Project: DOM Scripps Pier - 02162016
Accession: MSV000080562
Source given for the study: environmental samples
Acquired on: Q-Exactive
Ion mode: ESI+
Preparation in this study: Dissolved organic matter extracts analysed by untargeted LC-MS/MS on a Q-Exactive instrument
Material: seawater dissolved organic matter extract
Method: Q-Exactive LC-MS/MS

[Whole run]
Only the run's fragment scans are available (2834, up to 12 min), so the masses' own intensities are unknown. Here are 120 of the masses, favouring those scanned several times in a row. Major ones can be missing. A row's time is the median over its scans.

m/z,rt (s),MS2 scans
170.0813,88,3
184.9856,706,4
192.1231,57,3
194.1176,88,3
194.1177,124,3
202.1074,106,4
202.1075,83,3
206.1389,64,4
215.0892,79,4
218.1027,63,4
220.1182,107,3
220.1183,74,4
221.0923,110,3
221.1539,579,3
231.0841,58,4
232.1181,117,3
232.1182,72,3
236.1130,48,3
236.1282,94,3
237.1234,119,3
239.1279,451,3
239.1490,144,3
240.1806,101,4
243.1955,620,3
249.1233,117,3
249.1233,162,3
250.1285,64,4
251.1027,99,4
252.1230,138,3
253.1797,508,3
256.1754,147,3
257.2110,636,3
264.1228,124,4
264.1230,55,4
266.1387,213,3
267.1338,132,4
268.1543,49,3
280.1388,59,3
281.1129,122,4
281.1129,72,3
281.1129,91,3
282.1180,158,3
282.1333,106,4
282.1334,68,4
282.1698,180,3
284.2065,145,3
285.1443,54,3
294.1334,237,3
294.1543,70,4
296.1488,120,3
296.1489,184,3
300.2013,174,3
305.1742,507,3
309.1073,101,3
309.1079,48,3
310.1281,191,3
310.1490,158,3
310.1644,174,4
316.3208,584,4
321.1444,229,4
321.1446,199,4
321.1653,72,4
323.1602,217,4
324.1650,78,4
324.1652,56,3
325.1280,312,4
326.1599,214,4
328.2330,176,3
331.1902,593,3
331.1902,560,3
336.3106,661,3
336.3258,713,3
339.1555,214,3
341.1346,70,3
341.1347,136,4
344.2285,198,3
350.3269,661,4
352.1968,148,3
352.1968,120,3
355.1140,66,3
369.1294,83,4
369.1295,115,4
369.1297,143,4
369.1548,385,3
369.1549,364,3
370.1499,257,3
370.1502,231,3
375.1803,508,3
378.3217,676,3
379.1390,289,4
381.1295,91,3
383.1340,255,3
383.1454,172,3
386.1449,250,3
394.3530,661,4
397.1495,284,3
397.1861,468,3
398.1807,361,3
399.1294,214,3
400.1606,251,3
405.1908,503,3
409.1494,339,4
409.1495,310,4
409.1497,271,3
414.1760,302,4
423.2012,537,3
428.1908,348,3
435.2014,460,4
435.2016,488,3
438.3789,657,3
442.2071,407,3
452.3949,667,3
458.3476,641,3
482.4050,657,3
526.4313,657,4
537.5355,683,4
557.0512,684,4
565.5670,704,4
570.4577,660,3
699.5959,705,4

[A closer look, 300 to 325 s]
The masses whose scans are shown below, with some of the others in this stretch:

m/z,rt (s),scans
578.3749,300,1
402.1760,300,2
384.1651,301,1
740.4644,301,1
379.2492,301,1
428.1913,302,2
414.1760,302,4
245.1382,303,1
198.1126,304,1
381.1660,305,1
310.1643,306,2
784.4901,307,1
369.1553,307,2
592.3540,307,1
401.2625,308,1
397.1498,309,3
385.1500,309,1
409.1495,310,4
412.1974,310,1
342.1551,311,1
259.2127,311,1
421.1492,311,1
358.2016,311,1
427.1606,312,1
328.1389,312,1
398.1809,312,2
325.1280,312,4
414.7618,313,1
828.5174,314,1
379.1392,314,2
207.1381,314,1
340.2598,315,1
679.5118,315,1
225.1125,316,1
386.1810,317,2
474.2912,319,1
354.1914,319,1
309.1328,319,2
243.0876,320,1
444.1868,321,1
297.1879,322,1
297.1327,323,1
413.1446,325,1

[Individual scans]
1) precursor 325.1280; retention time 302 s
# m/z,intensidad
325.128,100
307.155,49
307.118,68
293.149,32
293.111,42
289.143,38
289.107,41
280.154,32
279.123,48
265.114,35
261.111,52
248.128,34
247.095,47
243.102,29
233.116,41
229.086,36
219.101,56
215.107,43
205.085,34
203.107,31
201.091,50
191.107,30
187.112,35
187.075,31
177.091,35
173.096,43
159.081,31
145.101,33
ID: Ion C16H21O7+, likely [M+H]+ of C16H20O7; structure open.
Peaks: m/z 145.101 C11H13+ | m/z 159.081 C11H11O+ | m/z 173.096 C12H13O+ | m/z 177.091 C11H13O2+ | m/z 187.075 C12H11O2+ | m/z 187.112 C13H15O+ | m/z 191.107 C12H15O2+ | m/z 201.091 C13H13O2+ | m/z 203.107 C13H15O2+ | m/z 215.107 C14H15O2+ | m/z 219.101 C13H15O3+ | m/z 229.086 C14H13O3+ | m/z 243.102 C15H15O3+ | m/z 279.123 C15H19O5+ (CH2O2 lost) | m/z 289.107 C16H17O5+ (2 H2O lost) | m/z 307.118 C16H19O6+ (H2O lost) | m/z 325.128 C16H21O7+ (precursor)

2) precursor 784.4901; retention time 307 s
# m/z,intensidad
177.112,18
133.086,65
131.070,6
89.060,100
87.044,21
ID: Likely HO-PEG17-OH, OCCOCCOCCOCCOCCOCCOCCOCCOCCOCCOCCOCCOCCOCCOCCOCCOCCO (C34H70O18, [M+NH4]+). Class: Organooxygen compounds.
Structure candidates for C34H70O18 [M+NH4]+, most likely first: HO-PEG17-OH, OCCOCCOCCOCCOCCOCCOCCOCCOCCOCCOCCOCCOCCOCCOCCOCCOCCO (0.87) | none of these (0.13)
Peaks: m/z 87.044 C4H7O2+ | m/z 89.060 C4H9O2+ (piece *CCOCCO) | m/z 131.070 C6H11O3+ | m/z 133.086 C6H13O3+ (piece *CCOCCOCCO) | m/z 177.112 C8H17O4+ (piece *CCOCCOCCOCCO)

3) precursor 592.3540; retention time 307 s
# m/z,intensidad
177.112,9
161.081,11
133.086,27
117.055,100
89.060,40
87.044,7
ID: Likely COC(=O)COCCOCCOCCOCCOCCOCCOCCOCCOCCOCCOCCO (C25H50O14, [M+NH4]+). Class: Carboxylic acids and derivatives.
Structure candidates for C25H50O14 [M+NH4]+, most likely first: COC(=O)COCCOCCOCCOCCOCCOCCOCCOCCOCCOCCOCCO (0.74) | none of these (0.26)
Peaks: m/z 87.044 C4H7O2+ | m/z 89.060 C4H9O2+ (piece *CCOCCO) | m/z 117.055 C5H9O3+ | m/z 133.086 C6H13O3+ (piece *CCOCCOCCO) | m/z 161.081 C7H13O4+ | m/z 177.112 C8H17O4+ (piece *CCOCCOCCOCCO)

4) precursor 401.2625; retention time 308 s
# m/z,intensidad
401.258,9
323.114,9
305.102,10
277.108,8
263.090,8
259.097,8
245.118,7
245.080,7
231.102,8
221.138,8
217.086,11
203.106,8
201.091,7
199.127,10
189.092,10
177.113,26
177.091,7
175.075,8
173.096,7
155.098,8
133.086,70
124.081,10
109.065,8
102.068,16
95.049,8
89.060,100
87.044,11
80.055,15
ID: Small ions: 133.086 C6H13O3+, 109.065 C7H9O+, 95.049 C6H7O+, 89.060 C4H9O2+, 87.044 C4H7O2+. Often a marker: 133.086 (polyethylene glycol unit), 89.060 (polyethylene glycol unit); isomers are possible. No formula scored well. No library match.

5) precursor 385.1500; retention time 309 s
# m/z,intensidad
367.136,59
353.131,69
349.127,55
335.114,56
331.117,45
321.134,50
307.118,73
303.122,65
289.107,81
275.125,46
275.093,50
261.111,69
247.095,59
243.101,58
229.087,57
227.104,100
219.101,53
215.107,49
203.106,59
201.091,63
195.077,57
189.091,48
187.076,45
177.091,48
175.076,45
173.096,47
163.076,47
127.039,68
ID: Ion C18H25O9+, likely [M+H]+ of C18H24O9; structure open.
Peaks: m/z 127.039 C6H7O3+ | m/z 163.076 C10H11O2+ | m/z 173.096 C12H13O+ | m/z 175.076 C11H11O2+ | m/z 177.091 C11H13O2+ | m/z 187.076 C12H11O2+ | m/z 189.091 C12H13O2+ | m/z 201.091 C13H13O2+ | m/z 203.106 C13H15O2+ | m/z 215.107 C14H15O2+ | m/z 219.101 C13H15O3+ | m/z 243.101 C15H15O3+ | m/z 289.107 C16H17O5+ | m/z 303.122 C17H19O5+ | m/z 307.118 C16H19O6+ (C2H6O3 lost) | m/z 321.134 C17H21O6+ (CH2O2 + H2O lost) | m/z 331.117 C18H19O6+ (3 H2O lost) | m/z 335.114 C17H19O7+ | m/z 349.127 C18H21O7+ (2 H2O lost)

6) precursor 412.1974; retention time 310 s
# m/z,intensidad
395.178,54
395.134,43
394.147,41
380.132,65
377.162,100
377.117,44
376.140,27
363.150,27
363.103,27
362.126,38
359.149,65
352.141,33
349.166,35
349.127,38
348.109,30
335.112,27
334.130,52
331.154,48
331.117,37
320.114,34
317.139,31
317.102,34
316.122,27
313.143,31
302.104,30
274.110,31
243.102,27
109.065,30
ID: Ion formula C20H30NO8+; adduct and structure open. This scan alone may not settle the call.

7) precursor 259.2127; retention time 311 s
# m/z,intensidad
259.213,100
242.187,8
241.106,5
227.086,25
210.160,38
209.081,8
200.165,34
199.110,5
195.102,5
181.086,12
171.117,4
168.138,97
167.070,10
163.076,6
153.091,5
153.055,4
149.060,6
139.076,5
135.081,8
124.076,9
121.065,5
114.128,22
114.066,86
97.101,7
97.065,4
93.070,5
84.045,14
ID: Ion C12H27N4O2+, likely [M+H]+ of C12H26N4O2; structure open.
Peaks: m/z 84.045 C4H6NO+ | m/z 93.070 C7H9+ | m/z 97.065 C6H9O+ | m/z 97.101 C7H13+ | m/z 114.066 C4H8N3O+ | m/z 114.128 C7H16N+ | m/z 121.065 C8H9O+ | m/z 124.076 C7H10NO+ | m/z 135.081 C9H11O+ | m/z 139.076 C8H11O2+ | m/z 168.138 C10H18NO+ (C2H9N3O lost) | m/z 200.165 C11H22NO2+ (CH5N3 lost) | m/z 210.160 C11H20N3O+ | m/z 242.187 C12H24N3O2+ (NH3 lost) | m/z 259.213 C12H27N4O2+ (precursor)

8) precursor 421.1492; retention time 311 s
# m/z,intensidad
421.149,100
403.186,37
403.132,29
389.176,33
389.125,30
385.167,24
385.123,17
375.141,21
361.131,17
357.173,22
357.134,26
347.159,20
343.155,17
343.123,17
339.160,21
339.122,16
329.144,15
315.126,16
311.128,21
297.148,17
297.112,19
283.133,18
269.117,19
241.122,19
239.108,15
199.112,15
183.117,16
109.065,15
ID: Best ion formula, uncertain: C21H25O9+.
Peaks: m/z 109.065 C7H9O+ | m/z 183.117 C14H15+ | m/z 199.112 C14H15O+ | m/z 239.108 C16H15O2+ | m/z 241.122 C16H17O2+ | m/z 269.117 C17H17O3+ | m/z 283.133 C18H19O3+ | m/z 297.112 C18H17O4+ | m/z 297.148 C19H21O3+ | m/z 311.128 C19H19O4+ | m/z 339.122 C20H19O5+ | m/z 343.155 C20H23O5+ (CH2O4 lost) | m/z 357.134 C20H21O6+ (CH2O2 + H2O lost) | m/z 421.149 C21H25O9+ (precursor)

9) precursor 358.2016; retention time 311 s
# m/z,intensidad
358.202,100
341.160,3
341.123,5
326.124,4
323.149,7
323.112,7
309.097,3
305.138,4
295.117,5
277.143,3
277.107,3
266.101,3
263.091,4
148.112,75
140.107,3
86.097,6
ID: Best ion formula, uncertain: C21H28NO4+. This ion alone may not settle the call.
Peaks: m/z 86.097 C5H12N+ | m/z 140.107 C8H14NO+ | m/z 148.112 C10H14N+ | m/z 277.143 C16H21O4+ (C5H7N lost) | m/z 358.202 C21H28NO4+ (precursor)

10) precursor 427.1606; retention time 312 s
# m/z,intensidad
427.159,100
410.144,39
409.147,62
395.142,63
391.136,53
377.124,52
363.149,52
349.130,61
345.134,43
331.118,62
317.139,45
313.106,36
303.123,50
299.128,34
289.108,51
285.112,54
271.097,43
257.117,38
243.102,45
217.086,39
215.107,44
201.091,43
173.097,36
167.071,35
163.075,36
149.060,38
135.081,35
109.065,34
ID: Ion C20H27O10+, likely [M+H]+ of C20H26O10; structure open.
Peaks: m/z 109.065 C7H9O+ | m/z 135.081 C9H11O+ | m/z 149.060 C9H9O2+ | m/z 163.075 C10H11O2+ | m/z 167.071 C9H11O3+ | m/z 173.097 C12H13O+ | m/z 201.091 C13H13O2+ | m/z 215.107 C14H15O2+ | m/z 217.086 C13H13O3+ | m/z 243.102 C15H15O3+ | m/z 257.117 C16H17O3+ | m/z 285.112 C17H17O4+ | m/z 289.108 C16H17O5+ | m/z 299.128 C18H19O4+ | m/z 303.123 C17H19O5+ | m/z 313.106 C18H17O5+ | m/z 317.139 C18H21O5+ | m/z 331.118 C18H19O6+ | m/z 345.134 C19H21O6+ | m/z 377.124 C19H21O8+ | m/z 427.159 C20H27O10+ (precursor)

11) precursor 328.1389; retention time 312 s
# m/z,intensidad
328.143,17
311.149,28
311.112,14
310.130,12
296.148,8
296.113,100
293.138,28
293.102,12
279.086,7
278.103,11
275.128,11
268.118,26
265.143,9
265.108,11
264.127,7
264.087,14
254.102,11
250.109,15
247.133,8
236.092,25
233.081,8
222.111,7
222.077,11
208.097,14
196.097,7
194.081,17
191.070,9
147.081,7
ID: Ion formula C15H22NO7+; adduct and structure open.
Peaks: m/z 147.081 C10H11O+ | m/z 191.070 C11H11O3+ | m/z 194.081 C10H12NO3+ | m/z 196.097 C10H14NO3+ | m/z 208.097 C11H14NO3+ | m/z 222.077 C11H12NO4+ | m/z 233.081 C13H13O4+ | m/z 236.092 C12H14NO4+ (C3H8O3 lost) | m/z 250.109 C13H16NO4+ (C2H6O3 lost) | m/z 254.102 C12H16NO5+ (C3H6O2 lost) | m/z 264.087 C13H14NO5+ | m/z 265.108 C14H17O5+ (CH5NO2 lost) | m/z 268.118 C13H18NO5+ (C2H4O2 lost) | m/z 278.103 C14H16NO5+ | m/z 279.086 C14H15O6+ | m/z 293.102 C15H17O6+ (H2O + NH3 lost) | m/z 296.113 C14H18NO6+ (CH4O lost) | m/z 311.112 C15H19O7+ (NH3 lost) | m/z 328.143 C15H22NO7+ (precursor)

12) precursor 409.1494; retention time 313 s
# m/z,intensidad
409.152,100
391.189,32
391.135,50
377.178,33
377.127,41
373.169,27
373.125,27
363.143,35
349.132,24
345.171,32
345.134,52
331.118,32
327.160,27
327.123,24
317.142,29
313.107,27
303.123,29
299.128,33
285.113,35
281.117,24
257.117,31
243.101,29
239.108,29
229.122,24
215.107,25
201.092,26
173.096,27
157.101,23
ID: Appears at about the same time as scan 10, and the two masses fit one molecule, C20H26O10, as [M+H]+ there and [M+H-H2O]+ here. The ion is then C20H25O9+.
Peaks: m/z 157.101 C12H13+ | m/z 173.096 C12H13O+ | m/z 201.092 C13H13O2+ | m/z 215.107 C14H15O2+ | m/z 229.122 C15H17O2+ | m/z 257.117 C16H17O3+ | m/z 281.117 C18H17O3+ | m/z 285.113 C17H17O4+ | m/z 299.128 C18H19O4+ | m/z 303.123 C17H19O5+ | m/z 313.107 C18H17O5+ | m/z 327.123 C19H19O5+ | m/z 331.118 C18H19O6+ (C2H6O3 lost) | m/z 345.134 C19H21O6+ (CH2O2 + H2O lost) | m/z 363.143 C19H23O7+ (CH2O2 lost) | m/z 409.152 C20H25O9+ (precursor)

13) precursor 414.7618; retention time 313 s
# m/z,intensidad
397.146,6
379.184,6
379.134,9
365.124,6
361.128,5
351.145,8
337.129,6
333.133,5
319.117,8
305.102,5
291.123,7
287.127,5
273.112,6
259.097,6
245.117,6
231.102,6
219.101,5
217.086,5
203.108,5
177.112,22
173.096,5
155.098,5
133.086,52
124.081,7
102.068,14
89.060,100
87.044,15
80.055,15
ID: Small ions: 133.086 C6H13O3+, 89.060 C4H9O2+, 87.044 C4H7O2+. Often a marker: 133.086 (polyethylene glycol unit), 89.060 (polyethylene glycol unit); isomers are possible. No formula scored well. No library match.

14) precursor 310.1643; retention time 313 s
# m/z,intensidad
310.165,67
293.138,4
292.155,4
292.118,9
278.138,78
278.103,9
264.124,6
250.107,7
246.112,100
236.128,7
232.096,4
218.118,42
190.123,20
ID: Ion formula C16H24NO5+; adduct and structure open.
Peaks: m/z 190.123 C12H16NO+ | m/z 218.118 C13H16NO2+ (C3H8O3 lost) | m/z 232.096 C13H14NO3+ | m/z 236.128 C13H18NO3+ (C3H6O2 lost) | m/z 246.112 C14H16NO3+ | m/z 250.107 C13H16NO4+ (C3H8O lost) | m/z 264.124 C14H18NO4+ (C2H6O lost) | m/z 278.138 C15H20NO4+ (CH4O lost) | m/z 292.155 C16H22NO4+ (H2O lost) | m/z 293.138 C16H21O5+ (NH3 lost) | m/z 310.165 C16H24NO5+ (precursor)

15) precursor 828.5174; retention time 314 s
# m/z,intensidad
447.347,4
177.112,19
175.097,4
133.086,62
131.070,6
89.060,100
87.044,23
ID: Likely OCCOCCOCCOCCOCCOCCOCCOCCOCCOCCOCCOCCOCCOCCOCCOCCOCCOCCO (C36H74O19, [M+NH4]+). Class: Organooxygen compounds.
Structure candidates for C36H74O19 [M+NH4]+, most likely first: OCCOCCOCCOCCOCCOCCOCCOCCOCCOCCOCCOCCOCCOCCOCCOCCOCCOCCO (0.70) | none of these (0.30)
Peaks: m/z 87.044 C4H7O2+ | m/z 89.060 C4H9O2+ (piece *CCOCCO) | m/z 131.070 C6H11O3+ | m/z 133.086 C6H13O3+ (piece *CCOCCOCCO) | m/z 175.097 C8H15O4+ | m/z 177.112 C8H17O4+ (piece *CCOCCOCCOCCO) | m/z 447.347 C28H47O4+

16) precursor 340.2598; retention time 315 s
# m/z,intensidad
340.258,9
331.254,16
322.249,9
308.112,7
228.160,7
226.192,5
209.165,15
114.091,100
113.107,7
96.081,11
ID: Ion C18H34N3O3+, likely [M+H]+ of C18H33N3O3; structure open.
Structure candidates for C18H33N3O3 [M+H]+, most likely first: O=C1CCCCCNC(=O)CCCCCNC(=O)CCCCCN1 (0.25) | none of these (0.75)
Peaks: m/z 96.081 C6H10N+ | m/z 113.107 C6H13N2+ | m/z 114.091 C6H12NO+ | m/z 209.165 C12H21N2O+ | m/z 226.192 C12H24N3O+ | m/z 228.160 C12H22NO3+ | m/z 322.249 C18H32N3O2+ (H2O lost) | m/z 340.258 C18H34N3O3+ (precursor)

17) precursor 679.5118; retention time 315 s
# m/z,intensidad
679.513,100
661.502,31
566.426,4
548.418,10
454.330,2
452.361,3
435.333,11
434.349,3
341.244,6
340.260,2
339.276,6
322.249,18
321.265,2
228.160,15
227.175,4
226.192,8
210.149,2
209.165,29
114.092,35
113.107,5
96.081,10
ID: Appears at about the same time as scan 16, and the two masses fit one molecule, C18H33N3O3, as [M+H]+ there and [2M+H]+ here. So this ion is probably C36H67N6O6+.
Peaks: m/z 96.081 C6H10N+ | m/z 113.107 C6H13N2+ | m/z 114.092 C6H12NO+ | m/z 209.165 C12H21N2O+ | m/z 210.149 C12H20NO2+ | m/z 226.192 C12H24N3O+ | m/z 227.175 C12H23N2O2+ | m/z 228.160 C12H22NO3+ | m/z 322.249 C18H32N3O2+ | m/z 339.276 C18H35N4O2+ | m/z 340.260 C18H34N3O3+ | m/z 341.244 C18H33N2O4+ | m/z 435.333 C24H43N4O3+ | m/z 452.361 C24H46N5O3+ | m/z 548.418 C30H54N5O4+ | m/z 566.426 C30H56N5O5+ | m/z 661.502 C36H65N6O5+ (H2O lost) | m/z 679.513 C36H67N6O6+ (precursor)

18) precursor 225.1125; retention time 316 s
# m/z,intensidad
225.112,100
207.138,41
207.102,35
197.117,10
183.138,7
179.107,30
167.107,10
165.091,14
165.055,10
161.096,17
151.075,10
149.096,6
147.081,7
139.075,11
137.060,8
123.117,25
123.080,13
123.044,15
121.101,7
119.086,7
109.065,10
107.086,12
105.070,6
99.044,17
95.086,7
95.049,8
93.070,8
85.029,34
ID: Ion C12H17O4+, likely [M+H]+ of C12H16O4; structure open.
Peaks: m/z 85.029 C4H5O2+ | m/z 93.070 C7H9+ | m/z 95.049 C6H7O+ | m/z 95.086 C7H11+ | m/z 99.044 C5H7O2+ | m/z 105.070 C8H9+ | m/z 107.086 C8H11+ | m/z 109.065 C7H9O+ | m/z 119.086 C9H11+ | m/z 121.101 C9H13+ | m/z 123.044 C7H7O2+ | m/z 123.080 C8H11O+ | m/z 123.117 C9H15+ | m/z 137.060 C8H9O2+ (C4H8O2 lost) | m/z 139.075 C8H11O2+ (C4H6O2 lost) | m/z 147.081 C10H11O+ (C2H6O3 lost) | m/z 149.096 C10H13O+ (C2H4O3 lost) | m/z 151.075 C9H11O2+ (C3H6O2 lost) | m/z 161.096 C11H13O+ (CH2O2 + H2O lost) | m/z 165.055 C9H9O3+ (C3H8O lost) | m/z 165.091 C10H13O2+ (C2H4O2 lost) | m/z 167.107 C10H15O2+ (C2H2O2 lost) | m/z 179.107 C11H15O2+ (CH2O2 lost) | m/z 197.117 C11H17O3+ (CO lost) | m/z 207.102 C12H15O3+ (H2O lost) | m/z 225.112 C12H17O4+ (precursor)

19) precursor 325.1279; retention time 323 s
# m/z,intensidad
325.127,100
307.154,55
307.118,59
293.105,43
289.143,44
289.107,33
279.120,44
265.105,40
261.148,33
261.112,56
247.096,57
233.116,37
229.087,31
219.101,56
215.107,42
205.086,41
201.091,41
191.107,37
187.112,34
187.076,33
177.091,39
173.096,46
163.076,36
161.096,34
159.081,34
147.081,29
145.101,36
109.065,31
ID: Ion C16H21O7+, likely [M+H]+ of C16H20O7; structure open.
Peaks: m/z 109.065 C7H9O+ | m/z 145.101 C11H13+ | m/z 147.081 C10H11O+ | m/z 159.081 C11H11O+ | m/z 161.096 C11H13O+ | m/z 163.076 C10H11O2+ | m/z 173.096 C12H13O+ | m/z 177.091 C11H13O2+ | m/z 187.076 C12H11O2+ | m/z 187.112 C13H15O+ | m/z 191.107 C12H15O2+ | m/z 201.091 C13H13O2+ | m/z 205.086 C12H13O3+ | m/z 215.107 C14H15O2+ | m/z 219.101 C13H15O3+ | m/z 229.087 C14H13O3+ | m/z 233.116 C14H17O3+ (C2H4O4 lost) | m/z 247.096 C14H15O4+ (C2H6O3 lost) | m/z 261.112 C15H17O4+ (CH2O2 + H2O lost) | m/z 289.107 C16H17O5+ (2 H2O lost) | m/z 307.118 C16H19O6+ (H2O lost) | m/z 325.127 C16H21O7+ (precursor)

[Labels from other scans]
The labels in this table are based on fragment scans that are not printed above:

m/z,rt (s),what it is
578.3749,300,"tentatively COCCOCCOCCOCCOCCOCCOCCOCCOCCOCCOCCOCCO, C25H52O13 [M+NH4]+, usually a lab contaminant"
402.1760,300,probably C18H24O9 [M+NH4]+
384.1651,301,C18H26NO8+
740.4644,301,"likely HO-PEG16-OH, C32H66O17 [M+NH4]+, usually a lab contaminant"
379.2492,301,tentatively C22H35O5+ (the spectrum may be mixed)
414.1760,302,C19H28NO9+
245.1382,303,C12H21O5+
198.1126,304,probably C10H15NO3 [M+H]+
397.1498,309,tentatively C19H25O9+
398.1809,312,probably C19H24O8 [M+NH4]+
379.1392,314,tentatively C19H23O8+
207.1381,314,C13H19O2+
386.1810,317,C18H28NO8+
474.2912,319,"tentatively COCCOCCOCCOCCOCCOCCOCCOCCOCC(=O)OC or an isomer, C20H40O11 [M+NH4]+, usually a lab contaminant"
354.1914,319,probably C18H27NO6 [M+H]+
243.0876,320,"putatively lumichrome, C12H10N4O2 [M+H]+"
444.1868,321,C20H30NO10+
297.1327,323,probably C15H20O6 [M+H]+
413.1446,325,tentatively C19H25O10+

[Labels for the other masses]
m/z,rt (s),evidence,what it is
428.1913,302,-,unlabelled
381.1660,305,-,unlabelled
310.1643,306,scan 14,C16H24NO5+
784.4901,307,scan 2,"likely HO-PEG17-OH, C34H70O18 [M+NH4]+, usually a lab contaminant"
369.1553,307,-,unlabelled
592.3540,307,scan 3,"likely COC(=O)COCCOCCOCCOCCOCCOCCOCCOCCOCCOCCOCCO, C25H50O14 [M+NH4]+, usually a lab contaminant"
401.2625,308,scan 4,unlabelled
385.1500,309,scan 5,probably C18H24O9 [M+H]+
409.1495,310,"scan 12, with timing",probably [M+H-H2O]+ of the molecule that gives 427.1606 (C20H26O10)
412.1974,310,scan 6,probably C20H30NO8+
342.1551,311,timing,probably [M+NH4]+ of the molecule that gives 325.1280 (C16H20O7)
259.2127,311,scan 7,probably C12H26N4O2 [M+H]+
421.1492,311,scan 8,tentatively C21H25O9+
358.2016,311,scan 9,tentatively C21H28NO4+
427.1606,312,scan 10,probably C20H26O10 [M+H]+
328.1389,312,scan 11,C15H22NO7+
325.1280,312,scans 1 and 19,probably C16H20O7 [M+H]+
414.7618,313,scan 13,unlabelled
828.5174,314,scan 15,"likely OCCOCCOCCOCCOCCOCCOCCOCCOCCOCCOCCOCCOCCOCCOCCOCCOCCOCCO, C36H74O19 [M+NH4]+, usually a lab contaminant"
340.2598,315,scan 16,probably C18H33N3O3 [M+H]+
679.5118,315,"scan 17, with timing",probably [2M+H]+ of the molecule that gives 340.2598 (C18H33N3O3)
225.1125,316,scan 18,probably C12H16O4 [M+H]+
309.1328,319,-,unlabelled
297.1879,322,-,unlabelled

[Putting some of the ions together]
- At 312 s, 2 masses probably come from one molecule, C20H26O10: 427.1606 [M+H]+ and 409.1495 [M+H-H2O]+.
- At 312 s, 2 masses probably come from one molecule, C16H20O7: 325.1280 [M+H]+ and 342.1551 [M+NH4]+.
- At 315 s, 2 masses probably come from one molecule, C18H33N3O3: 340.2598 [M+H]+ and 679.5118 [2M+H]+.